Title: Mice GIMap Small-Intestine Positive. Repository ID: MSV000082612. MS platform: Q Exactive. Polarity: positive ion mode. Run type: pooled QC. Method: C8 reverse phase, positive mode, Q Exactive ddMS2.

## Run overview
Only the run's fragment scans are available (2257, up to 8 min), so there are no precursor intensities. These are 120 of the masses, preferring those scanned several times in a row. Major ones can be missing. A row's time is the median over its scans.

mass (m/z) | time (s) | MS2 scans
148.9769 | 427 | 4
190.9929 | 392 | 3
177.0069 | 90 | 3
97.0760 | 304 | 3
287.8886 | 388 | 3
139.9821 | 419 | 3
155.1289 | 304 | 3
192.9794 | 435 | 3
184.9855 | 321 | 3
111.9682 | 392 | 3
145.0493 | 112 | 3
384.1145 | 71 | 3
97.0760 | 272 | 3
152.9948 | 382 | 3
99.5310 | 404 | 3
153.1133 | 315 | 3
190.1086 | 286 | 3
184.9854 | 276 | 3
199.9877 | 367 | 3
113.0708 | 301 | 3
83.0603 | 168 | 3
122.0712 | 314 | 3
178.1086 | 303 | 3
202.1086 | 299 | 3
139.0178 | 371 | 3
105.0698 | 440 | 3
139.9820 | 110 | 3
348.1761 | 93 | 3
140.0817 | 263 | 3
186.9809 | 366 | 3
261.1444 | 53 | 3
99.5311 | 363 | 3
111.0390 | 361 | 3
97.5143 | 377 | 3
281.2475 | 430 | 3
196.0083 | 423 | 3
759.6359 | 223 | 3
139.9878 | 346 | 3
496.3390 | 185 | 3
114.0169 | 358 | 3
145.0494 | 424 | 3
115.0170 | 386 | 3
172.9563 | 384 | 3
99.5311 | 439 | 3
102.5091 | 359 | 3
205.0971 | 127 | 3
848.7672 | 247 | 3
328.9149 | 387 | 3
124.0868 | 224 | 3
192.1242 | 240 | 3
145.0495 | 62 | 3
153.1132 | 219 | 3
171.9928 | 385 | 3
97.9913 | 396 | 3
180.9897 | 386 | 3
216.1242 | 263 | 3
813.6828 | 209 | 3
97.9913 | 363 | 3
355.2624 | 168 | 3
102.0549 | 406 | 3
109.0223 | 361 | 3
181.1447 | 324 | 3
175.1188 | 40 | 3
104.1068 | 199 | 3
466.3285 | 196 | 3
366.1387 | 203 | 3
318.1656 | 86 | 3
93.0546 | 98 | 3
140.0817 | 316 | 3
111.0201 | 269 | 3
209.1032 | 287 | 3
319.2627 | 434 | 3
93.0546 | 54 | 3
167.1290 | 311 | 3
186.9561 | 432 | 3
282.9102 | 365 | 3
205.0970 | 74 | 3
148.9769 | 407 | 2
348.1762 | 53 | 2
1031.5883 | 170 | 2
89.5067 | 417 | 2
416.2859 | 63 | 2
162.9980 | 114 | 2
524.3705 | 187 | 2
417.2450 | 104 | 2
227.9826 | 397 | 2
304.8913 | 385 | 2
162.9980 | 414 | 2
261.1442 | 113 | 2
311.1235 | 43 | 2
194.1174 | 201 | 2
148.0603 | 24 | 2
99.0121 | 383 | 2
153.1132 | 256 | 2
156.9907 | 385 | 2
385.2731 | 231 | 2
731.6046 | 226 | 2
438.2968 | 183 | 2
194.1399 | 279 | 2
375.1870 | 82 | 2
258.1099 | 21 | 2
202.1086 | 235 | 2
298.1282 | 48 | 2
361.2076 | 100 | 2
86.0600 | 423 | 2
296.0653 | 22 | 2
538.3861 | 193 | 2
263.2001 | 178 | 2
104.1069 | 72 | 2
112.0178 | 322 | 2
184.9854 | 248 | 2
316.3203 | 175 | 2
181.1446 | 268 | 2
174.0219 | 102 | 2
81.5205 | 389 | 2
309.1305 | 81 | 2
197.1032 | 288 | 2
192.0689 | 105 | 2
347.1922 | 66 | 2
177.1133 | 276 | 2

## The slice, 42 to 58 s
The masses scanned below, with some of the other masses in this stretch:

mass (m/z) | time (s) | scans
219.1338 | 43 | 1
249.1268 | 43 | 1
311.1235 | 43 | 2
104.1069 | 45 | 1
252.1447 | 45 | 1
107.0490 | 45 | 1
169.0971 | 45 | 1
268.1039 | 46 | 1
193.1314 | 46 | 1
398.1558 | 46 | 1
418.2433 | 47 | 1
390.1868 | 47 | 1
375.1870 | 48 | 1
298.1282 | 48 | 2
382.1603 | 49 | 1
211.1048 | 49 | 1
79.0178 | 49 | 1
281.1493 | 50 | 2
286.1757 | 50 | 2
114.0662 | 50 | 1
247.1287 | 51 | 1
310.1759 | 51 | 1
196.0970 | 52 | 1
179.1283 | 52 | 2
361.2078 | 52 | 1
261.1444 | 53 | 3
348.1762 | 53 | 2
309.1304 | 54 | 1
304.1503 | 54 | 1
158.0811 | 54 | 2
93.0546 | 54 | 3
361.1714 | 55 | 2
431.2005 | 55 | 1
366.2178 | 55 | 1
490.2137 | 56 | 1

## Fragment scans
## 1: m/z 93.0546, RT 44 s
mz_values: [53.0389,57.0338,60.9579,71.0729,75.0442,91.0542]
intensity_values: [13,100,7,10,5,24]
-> Likely Glycerol, OCC(O)CO (C3H8O3, [M+H]+). (p = 0.79). Likely class: Organooxygen compounds.
Candidates for C3H8O3 [M+H]+, with the chance of each:
- Glycerol, OCC(O)CO (0.79)
- other (0.21)
Assigned peaks:
- 57.0338 C3H5O+ loss of 2 H2O
- 75.0442 C3H7O2+ loss of H2O

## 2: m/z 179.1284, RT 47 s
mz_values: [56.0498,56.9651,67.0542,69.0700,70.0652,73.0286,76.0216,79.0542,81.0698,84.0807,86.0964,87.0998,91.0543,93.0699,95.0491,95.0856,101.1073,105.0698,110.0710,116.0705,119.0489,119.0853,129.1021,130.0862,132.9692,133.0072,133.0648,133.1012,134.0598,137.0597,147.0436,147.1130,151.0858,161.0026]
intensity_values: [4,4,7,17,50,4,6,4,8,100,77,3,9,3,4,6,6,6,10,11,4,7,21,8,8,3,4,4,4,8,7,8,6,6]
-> Low-mass fragments fit 147.1130 C6H15N2O2+, 119.0853 C9H11+, 110.0710 C5H8N3+, 105.0698 C8H9+, 101.1073 C5H13N2+, 86.0964 C5H12N+, 84.0807 C5H10N+, 70.0652 C4H8N+. Possible markers: 86.0964 (leucine or isoleucine immonium), 84.0807 (lysine or pipecolate immonium), 70.0652 (proline immonium). Ranked ion formulas (unconfirmed): C9H15N4+ 0.35. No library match.

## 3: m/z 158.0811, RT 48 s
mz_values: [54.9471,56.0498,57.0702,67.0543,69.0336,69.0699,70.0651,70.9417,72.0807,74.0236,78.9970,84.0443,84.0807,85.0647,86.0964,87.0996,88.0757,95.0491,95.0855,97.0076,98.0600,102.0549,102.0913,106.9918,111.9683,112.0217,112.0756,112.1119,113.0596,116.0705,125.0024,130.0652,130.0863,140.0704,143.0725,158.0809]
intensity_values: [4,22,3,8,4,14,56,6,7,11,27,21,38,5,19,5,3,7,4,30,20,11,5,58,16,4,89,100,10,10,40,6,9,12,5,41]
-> Composition C7H12NO3+; not identified further. (p = 0.94).
Assigned peaks:
- 56.0498 C3H6N+
- 67.0543 C5H7+ loss of C2H5NO3
- 69.0336 C4H5O+ loss of C3H7NO2
- 69.0699 C5H9+ loss of C2H3NO3
- 70.0651 C4H8N+ loss of C3H4O3
- 72.0807 C4H10N+ loss of C3H2O3
- 74.0236 C2H4NO2+ loss of C5H8O
- 84.0443 C4H6NO+ loss of C3H6O2
- 84.0807 C5H10N+ loss of C2H2O3
- 85.0647 C5H9O+ loss of C2H3NO2
- 86.0964 C5H12N+ loss of C2O3
- 95.0491 C6H7O+ loss of CH5NO2
- 98.0600 C5H8NO+ loss of C2H4O2
- 102.0549 C4H8NO2+ loss of C3H4O
- 102.0913 C5H12NO+ loss of C2O2
- 112.0756 C6H10NO+ loss of CH2O2
- 113.0596 C6H9O2+ loss of CH3NO
- 116.0705 C5H10NO2+ loss of C2H2O
- 130.0863 C6H12NO2+ loss of CO
- 140.0704 C7H10NO2+ loss of H2O
- 158.0809 precursor

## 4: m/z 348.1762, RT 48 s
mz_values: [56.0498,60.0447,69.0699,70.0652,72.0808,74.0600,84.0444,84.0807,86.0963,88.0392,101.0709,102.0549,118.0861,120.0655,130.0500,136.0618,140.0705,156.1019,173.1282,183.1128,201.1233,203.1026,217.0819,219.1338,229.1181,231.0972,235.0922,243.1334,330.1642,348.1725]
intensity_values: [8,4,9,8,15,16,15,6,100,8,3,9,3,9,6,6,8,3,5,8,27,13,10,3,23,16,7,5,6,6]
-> Tentatively Ile-Asp-Thr, CCC(C)C(N)C(=O)NC(CC(=O)O)C(=O)NC(C(=O)O)C(C)O or a related isomer (C14H25N3O7, [M+H]+). (p = 0.52). Likely class: Polypeptides.
Candidates for C14H25N3O7 [M+H]+, with the chance of each:
- Ile-Asp-Thr, CCC(C)C(N)C(=O)NC(CC(=O)O)C(=O)NC(C(=O)O)C(C)O (0.35)
- Leu-Asp-Thr, CC(C)CC(N)C(=O)NC(CC(=O)O)C(=O)NC(C(=O)O)C(C)O (0.05)
- other (0.60)
Assigned peaks:
- 56.0498 C3H6N+
- 69.0699 C5H9+
- 70.0652 C4H8N+
- 72.0808 C4H10N+
- 74.0600 C3H8NO+
- 84.0444 C4H6NO+
- 84.0807 C5H10N+
- 86.0963 C5H12N+
- 88.0392 C3H6NO2+
- 102.0549 C4H8NO2+
- 120.0655 C4H10NO3+
- 130.0500 C5H8NO3+
- 140.0705 C7H10NO2+
- 173.1282 C8H17N2O2+
- 183.1128 C9H15N2O2+
- 201.1233 C9H17N2O3+
- 203.1026 C8H15N2O4+
- 217.0819 C8H13N2O5+
- 229.1181 C10H17N2O4+
- 231.0972 C9H15N2O5+
- 235.0922 C8H15N2O6+
- 243.1334 C11H19N2O4+
- 348.1725 precursor

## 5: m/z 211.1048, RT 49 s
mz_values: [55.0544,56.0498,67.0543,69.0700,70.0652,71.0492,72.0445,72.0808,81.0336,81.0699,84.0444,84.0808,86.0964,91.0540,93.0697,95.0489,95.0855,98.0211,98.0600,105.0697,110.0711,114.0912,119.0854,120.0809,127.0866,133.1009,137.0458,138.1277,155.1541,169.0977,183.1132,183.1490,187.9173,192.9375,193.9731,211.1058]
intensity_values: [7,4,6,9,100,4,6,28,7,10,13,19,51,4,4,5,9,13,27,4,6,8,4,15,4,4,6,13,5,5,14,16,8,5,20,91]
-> Tentative composition C8H16N2NaO3+. (p = 0.51).
Assigned peaks:
- 55.0544 C4H7+
- 56.0498 C3H6N+
- 67.0543 C5H7+
- 69.0700 C5H9+
- 70.0652 C4H8N+
- 71.0492 C4H7O+
- 72.0445 C3H6NO+
- 72.0808 C4H10N+
- 81.0336 C5H5O+
- 81.0699 C6H9+
- 84.0444 C4H6NO+
- 84.0808 C5H10N+
- 86.0964 C5H12N+
- 91.0540 C7H7+
- 95.0489 C6H7O+
- 95.0855 C7H11+
- 98.0211 C2H5NNaO2+
- 98.0600 C5H8NO+
- 105.0697 C8H9+
- 114.0912 C6H12NO+ loss of C2H4NNaO2
- 120.0809 C8H10N+
- 127.0866 C6H11N2O+ loss of C2H5NaO2
- 169.0977 C8H13N2O2+
- 211.1058 precursor

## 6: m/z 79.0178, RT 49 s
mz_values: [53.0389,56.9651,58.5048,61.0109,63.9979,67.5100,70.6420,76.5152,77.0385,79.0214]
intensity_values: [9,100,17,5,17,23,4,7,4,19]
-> Composition C5H3O+; not identified further. This ion alone may not settle the call. Much of the strong signal is not assigned to this ion.

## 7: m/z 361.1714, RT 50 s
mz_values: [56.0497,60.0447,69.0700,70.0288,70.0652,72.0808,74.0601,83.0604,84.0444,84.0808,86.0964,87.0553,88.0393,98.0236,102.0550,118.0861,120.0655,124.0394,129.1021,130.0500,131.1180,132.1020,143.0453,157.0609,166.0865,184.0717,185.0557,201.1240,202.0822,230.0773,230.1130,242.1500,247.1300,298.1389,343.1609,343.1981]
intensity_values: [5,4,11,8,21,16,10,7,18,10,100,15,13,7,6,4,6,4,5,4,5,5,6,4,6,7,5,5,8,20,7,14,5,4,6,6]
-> Tentatively Asn-Asp-Ile, CCC(C)C(NC(=O)C(CC(=O)O)NC(=O)C(N)CC(N)=O)C(=O)O or a related isomer (C14H24N4O7, [M+H]+). (p = 0.51). Likely class: Polypeptides.
Candidates for C14H24N4O7 [M+H]+, with the chance of each:
- Asn-Asp-Ile, CCC(C)C(NC(=O)C(CC(=O)O)NC(=O)C(N)CC(N)=O)C(=O)O (0.26)
- Asn-Asp-Leu, CC(C)CC(NC(=O)C(CC(=O)O)NC(=O)C(N)CC(N)=O)C(=O)O (0.05)
- other (0.69)
Assigned peaks:
- 56.0497 C3H6N+
- 60.0447 C2H6NO+
- 69.0700 C5H9+
- 70.0288 C3H4NO+
- 70.0652 C4H8N+
- 72.0808 C4H10N+
- 74.0601 C3H8NO+
- 83.0604 C4H7N2+
- 84.0444 C4H6NO+
- 84.0808 C5H10N+
- 86.0964 C5H12N+
- 87.0553 C3H7N2O+
- 88.0393 C3H6NO2+
- 98.0236 C4H4NO2+
- 102.0550 C4H8NO2+
- 118.0861 C5H12NO2+
- 120.0655 C4H10NO3+
- 124.0394 C6H6NO2+
- 129.1021 C6H13N2O+
- 130.0500 C5H8NO3+
- 131.1180 C6H15N2O+
- 132.1020 C6H14NO2+
- 143.0453 C5H7N2O3+
- 166.0865 C9H12NO2+
- 184.0717 C7H10N3O3+
- 185.0557 C7H9N2O4+
- 201.1240 C9H17N2O3+
- 202.0822 C7H12N3O4+
- 230.0773 C8H12N3O5+
- 230.1130 C9H16N3O4+
- 242.1500 C11H20N3O3+
- 343.1609 C14H23N4O6+ loss of H2O

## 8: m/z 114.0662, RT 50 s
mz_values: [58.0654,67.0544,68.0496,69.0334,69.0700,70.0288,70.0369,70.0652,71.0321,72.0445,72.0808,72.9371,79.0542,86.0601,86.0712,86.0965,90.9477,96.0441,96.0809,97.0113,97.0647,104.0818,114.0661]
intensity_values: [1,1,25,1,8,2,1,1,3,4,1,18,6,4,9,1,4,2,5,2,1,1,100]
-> Composition C4H8N3O+; not identified further.

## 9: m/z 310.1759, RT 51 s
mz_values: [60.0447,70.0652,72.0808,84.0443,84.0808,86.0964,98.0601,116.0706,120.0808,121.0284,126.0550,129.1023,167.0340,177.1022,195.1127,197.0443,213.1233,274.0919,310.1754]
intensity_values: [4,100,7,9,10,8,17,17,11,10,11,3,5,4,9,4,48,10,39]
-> [M+H]+ of C15H23N3O4; probably Pro-Pro-Pro, O=C(O)C1CCCN1C(=O)C1CCCN1C(=O)C1CCCN1 or a near isomer. (p = 0.78). Likely class: Polypeptides.
Assigned peaks:
- 60.0447 C2H6NO+
- 70.0652 C4H8N+
- 72.0808 C4H10N+
- 84.0443 C4H6NO+
- 84.0808 C5H10N+
- 86.0964 C5H12N+
- 98.0601 C5H8NO+
- 116.0706 C5H10NO2+
- 120.0808 C8H10N+
- 121.0284 C7H5O2+
- 126.0550 C6H8NO2+
- 167.0340 C8H7O4+
- 195.1127 C10H15N2O2+
- 213.1233 C10H17N2O3+ loss of C5H7NO
- 310.1754 precursor

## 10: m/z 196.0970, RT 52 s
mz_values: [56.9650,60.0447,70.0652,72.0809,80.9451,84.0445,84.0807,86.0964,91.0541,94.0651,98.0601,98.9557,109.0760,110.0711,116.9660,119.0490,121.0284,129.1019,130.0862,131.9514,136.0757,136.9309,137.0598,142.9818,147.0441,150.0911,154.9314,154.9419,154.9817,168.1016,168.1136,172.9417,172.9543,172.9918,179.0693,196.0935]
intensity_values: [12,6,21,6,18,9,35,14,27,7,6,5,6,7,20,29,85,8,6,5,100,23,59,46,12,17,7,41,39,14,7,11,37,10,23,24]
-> Likely Tyrosine methyl ester, COC(=O)C(N)Cc1ccc(O)cc1 (C10H13NO3, [M+H]+). (p = 0.72).
Candidates for C10H13NO3 [M+H]+, with the chance of each:
- Tyrosine methyl ester, COC(=O)C(N)Cc1ccc(O)cc1 (0.72)
- N-Acetyldopamine, CC(=O)NCCc1ccc(O)c(O)c1 (0.04)
- other (0.24)
Assigned peaks:
- 60.0447 C2H6NO+
- 70.0652 C4H8N+
- 72.0809 C4H10N+
- 84.0445 C4H6NO+
- 84.0807 C5H10N+
- 91.0541 C7H7+ benzyl/tropylium
- 94.0651 C6H8N+
- 98.0601 C5H8NO+ loss of C5H6O2
- 119.0490 C8H7O+ loss of C2H7NO2
- 121.0284 C7H5O2+ loss of C3H9NO
- 130.0862 C6H12NO2+ loss of C4H2O
- 136.0757 C8H10NO+ tyrosine immonium
- 137.0598 C8H9O2+ loss of C2H5NO
- 147.0441 C9H7O2+
- 150.0911 C9H12NO+ loss of CH2O2
- 168.1016 C9H14NO2+ loss of CO
- 179.0693 C10H11O3+ loss of NH3

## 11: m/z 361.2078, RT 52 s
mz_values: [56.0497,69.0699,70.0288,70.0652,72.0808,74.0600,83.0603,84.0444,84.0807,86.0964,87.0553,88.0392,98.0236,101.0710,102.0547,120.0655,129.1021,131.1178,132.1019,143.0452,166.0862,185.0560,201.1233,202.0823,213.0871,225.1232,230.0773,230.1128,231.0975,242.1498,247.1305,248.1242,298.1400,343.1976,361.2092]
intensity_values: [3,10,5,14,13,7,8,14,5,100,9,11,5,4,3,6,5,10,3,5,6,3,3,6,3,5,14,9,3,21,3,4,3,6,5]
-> Tentatively Ile-Gln-Thr, CCC(C)C(N)C(=O)NC(CCC(N)=O)C(=O)NC(C(=O)O)C(C)O or a related isomer (C15H28N4O6, [M+H]+). (p = 0.51).
Candidates for C15H28N4O6 [M+H]+, with the chance of each:
- Ile-Gln-Thr, CCC(C)C(N)C(=O)NC(CCC(N)=O)C(=O)NC(C(=O)O)C(C)O (0.25)
- Leu-Gln-Thr, CC(C)CC(N)C(=O)NC(CCC(N)=O)C(=O)NC(C(=O)O)C(C)O (0.07)
- other (0.68)
Assigned peaks:
- 69.0699 C5H9+
- 70.0288 C3H4NO+
- 70.0652 C4H8N+
- 72.0808 C4H10N+
- 74.0600 C3H8NO+
- 83.0603 C4H7N2+
- 84.0444 C4H6NO+
- 84.0807 C5H10N+
- 86.0964 C5H12N+
- 87.0553 C3H7N2O+
- 88.0392 C3H6NO2+
- 98.0236 C4H4NO2+
- 101.0710 C4H9N2O+
- 120.0655 C4H10NO3+
- 129.1021 C6H13N2O+
- 131.1178 C6H15N2O+
- 143.0452 C5H7N2O3+
- 166.0862 C9H12NO2+
- 202.0823 C7H12N3O4+
- 225.1232 C11H17N2O3+
- 230.0773 C8H12N3O5+
- 230.1128 C9H16N3O4+
- 242.1498 C11H20N3O3+
- 248.1242 C9H18N3O5+
- 343.1976 C15H27N4O5+ loss of H2O
- 361.2092 precursor

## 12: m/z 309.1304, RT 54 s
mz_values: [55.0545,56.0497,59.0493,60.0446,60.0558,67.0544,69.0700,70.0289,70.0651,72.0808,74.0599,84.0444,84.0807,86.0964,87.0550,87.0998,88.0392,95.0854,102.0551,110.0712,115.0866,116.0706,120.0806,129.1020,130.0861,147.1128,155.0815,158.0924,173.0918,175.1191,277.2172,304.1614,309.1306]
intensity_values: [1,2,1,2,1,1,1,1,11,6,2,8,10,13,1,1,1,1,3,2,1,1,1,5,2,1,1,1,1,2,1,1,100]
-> Ranked ion formulas (unconfirmed): C12H17N6O4+ 0.58. The first would be C12H16N6O4 as [M+H]+. Under C12H17N6O4+: assigned ions: 173.0918 C7H13N2O3+, 158.0924 C6H12N3O2+, 155.0815 C7H11N2O2+, 130.0861 C6H12NO2+, 129.1020 C6H13N2O+, 120.0806 C8H10N+, 116.0706 C5H10NO2+, 115.0866 C5H11N2O+, 110.0712 C5H8N3+, 102.0551 C4H8NO2+, 95.0854 C7H11+, 88.0392 C3H6NO2+, 87.0550 C3H7N2O+, 86.0964 C5H12N+, 84.0807 C5H10N+, 84.0444 C4H6NO+, 74.0599 C3H8NO+, 72.0808 C4H10N+, 70.0651 C4H8N+, 70.0289 C3H4NO+, 69.0700 C5H9+, 67.0544 C5H7+, 60.0446 C2H6NO+, 59.0493 C3H7O+, 56.0497 C3H6N+, 55.0545 C4H7+. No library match.

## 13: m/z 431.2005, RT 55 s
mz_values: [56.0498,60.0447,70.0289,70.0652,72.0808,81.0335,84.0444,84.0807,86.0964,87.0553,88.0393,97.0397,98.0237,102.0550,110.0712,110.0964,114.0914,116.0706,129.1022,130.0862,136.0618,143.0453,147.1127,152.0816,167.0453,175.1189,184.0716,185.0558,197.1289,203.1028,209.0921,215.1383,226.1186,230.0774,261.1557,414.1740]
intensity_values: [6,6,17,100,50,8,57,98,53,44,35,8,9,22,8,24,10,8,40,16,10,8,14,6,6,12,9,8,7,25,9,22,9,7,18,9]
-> Low-mass fragments fit 152.0816 C7H10N3O+, 147.1127 C6H15N2O2+, 143.0453 C5H7N2O3+, 136.0618 C5H6N5+, 130.0862 C6H12NO2+, 129.1022 C6H13N2O+, 116.0706 C5H10NO2+, 114.0914 C6H12NO+, 110.0964 C7H12N+, 110.0712 C5H8N3+, 102.0550 C4H8NO2+, 98.0237 C4H4NO2+, 97.0397 C4H5N2O+, 88.0393 C3H6NO2+, 87.0553 C3H7N2O+, 86.0964 C5H12N+, 84.0807 C5H10N+, 84.0444 C4H6NO+, 81.0335 C5H5O+, 72.0808 C4H10N+, 70.0652 C4H8N+, 70.0289 C3H4NO+, 60.0447 C2H6NO+, 56.0498 C3H6N+. Possible markers: 84.0807 (lysine or pipecolate immonium), 84.0444 (glutamate or glutamine fragment), 70.0652 (proline immonium). Ranked ion formulas (unconfirmed): C19H31N2O9+ 0.44. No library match.

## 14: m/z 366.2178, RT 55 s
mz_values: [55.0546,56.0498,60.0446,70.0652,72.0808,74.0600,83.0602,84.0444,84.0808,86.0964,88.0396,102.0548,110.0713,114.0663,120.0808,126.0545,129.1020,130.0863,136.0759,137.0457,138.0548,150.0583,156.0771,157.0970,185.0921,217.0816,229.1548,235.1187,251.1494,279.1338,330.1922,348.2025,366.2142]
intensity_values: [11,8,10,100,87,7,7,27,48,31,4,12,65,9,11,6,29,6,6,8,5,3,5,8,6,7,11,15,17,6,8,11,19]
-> Low-mass fragments fit 157.0970 C7H13N2O2+, 138.0548 C7H8NO2+, 137.0457 C5H5N4O+, 136.0759 C8H10NO+, 130.0863 C6H12NO2+, 129.1020 C6H13N2O+, 126.0545 C6H8NO2+, 120.0808 C8H10N+, 114.0663 C4H8N3O+, 110.0713 C5H8N3+, 102.0548 C4H8NO2+, 86.0964 C5H12N+, 84.0808 C5H10N+, 84.0444 C4H6NO+, 83.0602 C4H7N2+, 74.0600 C3H8NO+, 72.0808 C4H10N+, 70.0652 C4H8N+, 60.0446 C2H6NO+, 56.0498 C3H6N+, 55.0546 C4H7+. Possible markers: 110.0713 (histidine immonium), 86.0964 (leucine or isoleucine immonium), 84.0808 (lysine or pipecolate immonium). No formula scored well. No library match.

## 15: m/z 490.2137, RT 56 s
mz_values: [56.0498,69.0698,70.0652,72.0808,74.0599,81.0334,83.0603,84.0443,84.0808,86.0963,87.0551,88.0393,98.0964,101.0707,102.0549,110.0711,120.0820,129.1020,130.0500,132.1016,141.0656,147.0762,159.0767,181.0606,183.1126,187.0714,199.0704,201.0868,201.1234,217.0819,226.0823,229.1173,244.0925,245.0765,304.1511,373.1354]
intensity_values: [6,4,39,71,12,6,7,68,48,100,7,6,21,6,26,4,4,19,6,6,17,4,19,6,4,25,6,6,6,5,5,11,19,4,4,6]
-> Tentative composition C19H32N5O10+. This spectrum alone may not be enough to confirm it. (p = 0.67).
Assigned peaks:
- 56.0498 C3H6N+
- 69.0698 C5H9+
- 70.0652 C4H8N+
- 72.0808 C4H10N+
- 74.0599 C3H8NO+
- 81.0334 C5H5O+
- 83.0603 C4H7N2+
- 84.0443 C4H6NO+
- 84.0808 C5H10N+
- 86.0963 C5H12N+
- 87.0551 C3H7N2O+
- 88.0393 C3H6NO2+
- 98.0964 C6H12N+
- 101.0707 C4H9N2O+
- 102.0549 C4H8NO2+
- 110.0711 C5H8N3+
- 129.1020 C6H13N2O+
- 130.0500 C5H8NO3+
- 132.1016 C6H14NO2+
- 141.0656 C6H9N2O2+
- 159.0767 C6H11N2O3+
- 181.0606 C8H9N2O3+
- 187.0714 C7H11N2O4+
- 199.0704 C8H11N2O4+
- 201.0868 C8H13N2O4+
- 201.1234 C9H17N2O3+
- 217.0819 C8H13N2O5+
- 226.0823 C9H12N3O4+
- 229.1173 C10H17N2O4+
- 244.0925 C9H14N3O5+
- 245.0765 C9H13N2O6+
- 373.1354 C14H21N4O8+

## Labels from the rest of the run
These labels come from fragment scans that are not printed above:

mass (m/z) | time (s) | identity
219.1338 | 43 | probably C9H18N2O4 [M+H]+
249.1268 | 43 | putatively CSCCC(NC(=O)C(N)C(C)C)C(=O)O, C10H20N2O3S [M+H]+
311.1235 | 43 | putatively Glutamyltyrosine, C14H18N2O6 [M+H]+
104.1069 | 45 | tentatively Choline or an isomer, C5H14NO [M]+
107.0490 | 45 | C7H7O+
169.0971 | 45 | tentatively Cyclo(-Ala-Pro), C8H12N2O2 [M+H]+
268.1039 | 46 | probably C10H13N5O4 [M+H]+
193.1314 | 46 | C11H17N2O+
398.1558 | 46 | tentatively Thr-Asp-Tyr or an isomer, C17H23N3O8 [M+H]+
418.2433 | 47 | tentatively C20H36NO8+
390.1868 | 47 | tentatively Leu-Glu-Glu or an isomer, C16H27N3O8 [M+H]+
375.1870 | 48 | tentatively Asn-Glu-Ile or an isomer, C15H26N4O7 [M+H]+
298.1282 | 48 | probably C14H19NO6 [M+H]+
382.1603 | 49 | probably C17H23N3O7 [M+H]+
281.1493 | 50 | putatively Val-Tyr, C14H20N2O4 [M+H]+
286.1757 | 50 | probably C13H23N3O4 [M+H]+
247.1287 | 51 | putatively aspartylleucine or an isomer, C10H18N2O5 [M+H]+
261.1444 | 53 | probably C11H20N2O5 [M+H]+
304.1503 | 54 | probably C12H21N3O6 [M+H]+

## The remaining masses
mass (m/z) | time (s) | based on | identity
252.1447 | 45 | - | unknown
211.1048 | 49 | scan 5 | tentatively C8H16N2NaO3+
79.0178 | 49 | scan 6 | probably C5H3O+ (the spectrum may be mixed)
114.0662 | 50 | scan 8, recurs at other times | probably C4H8N3O+ (perhaps background, or a peak's tail)
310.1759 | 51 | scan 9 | likely Pro-Pro-Pro or an isomer, C15H23N3O4 [M+H]+
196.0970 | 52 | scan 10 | likely Tyrosine methyl ester, C10H13NO3 [M+H]+
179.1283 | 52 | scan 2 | unknown
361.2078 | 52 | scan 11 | tentatively Ile-Gln-Thr or an isomer, C15H28N4O6 [M+H]+
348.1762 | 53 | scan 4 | tentatively Ile-Asp-Thr or an isomer, C14H25N3O7 [M+H]+
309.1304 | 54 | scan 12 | unknown
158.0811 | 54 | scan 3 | C7H12NO3+
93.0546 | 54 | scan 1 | likely Glycerol, C3H8O3 [M+H]+
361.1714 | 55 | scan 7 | tentatively Asn-Asp-Ile or an isomer, C14H24N4O7 [M+H]+
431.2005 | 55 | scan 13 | unknown
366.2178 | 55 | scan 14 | unknown
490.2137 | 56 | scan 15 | tentatively C19H32N5O10+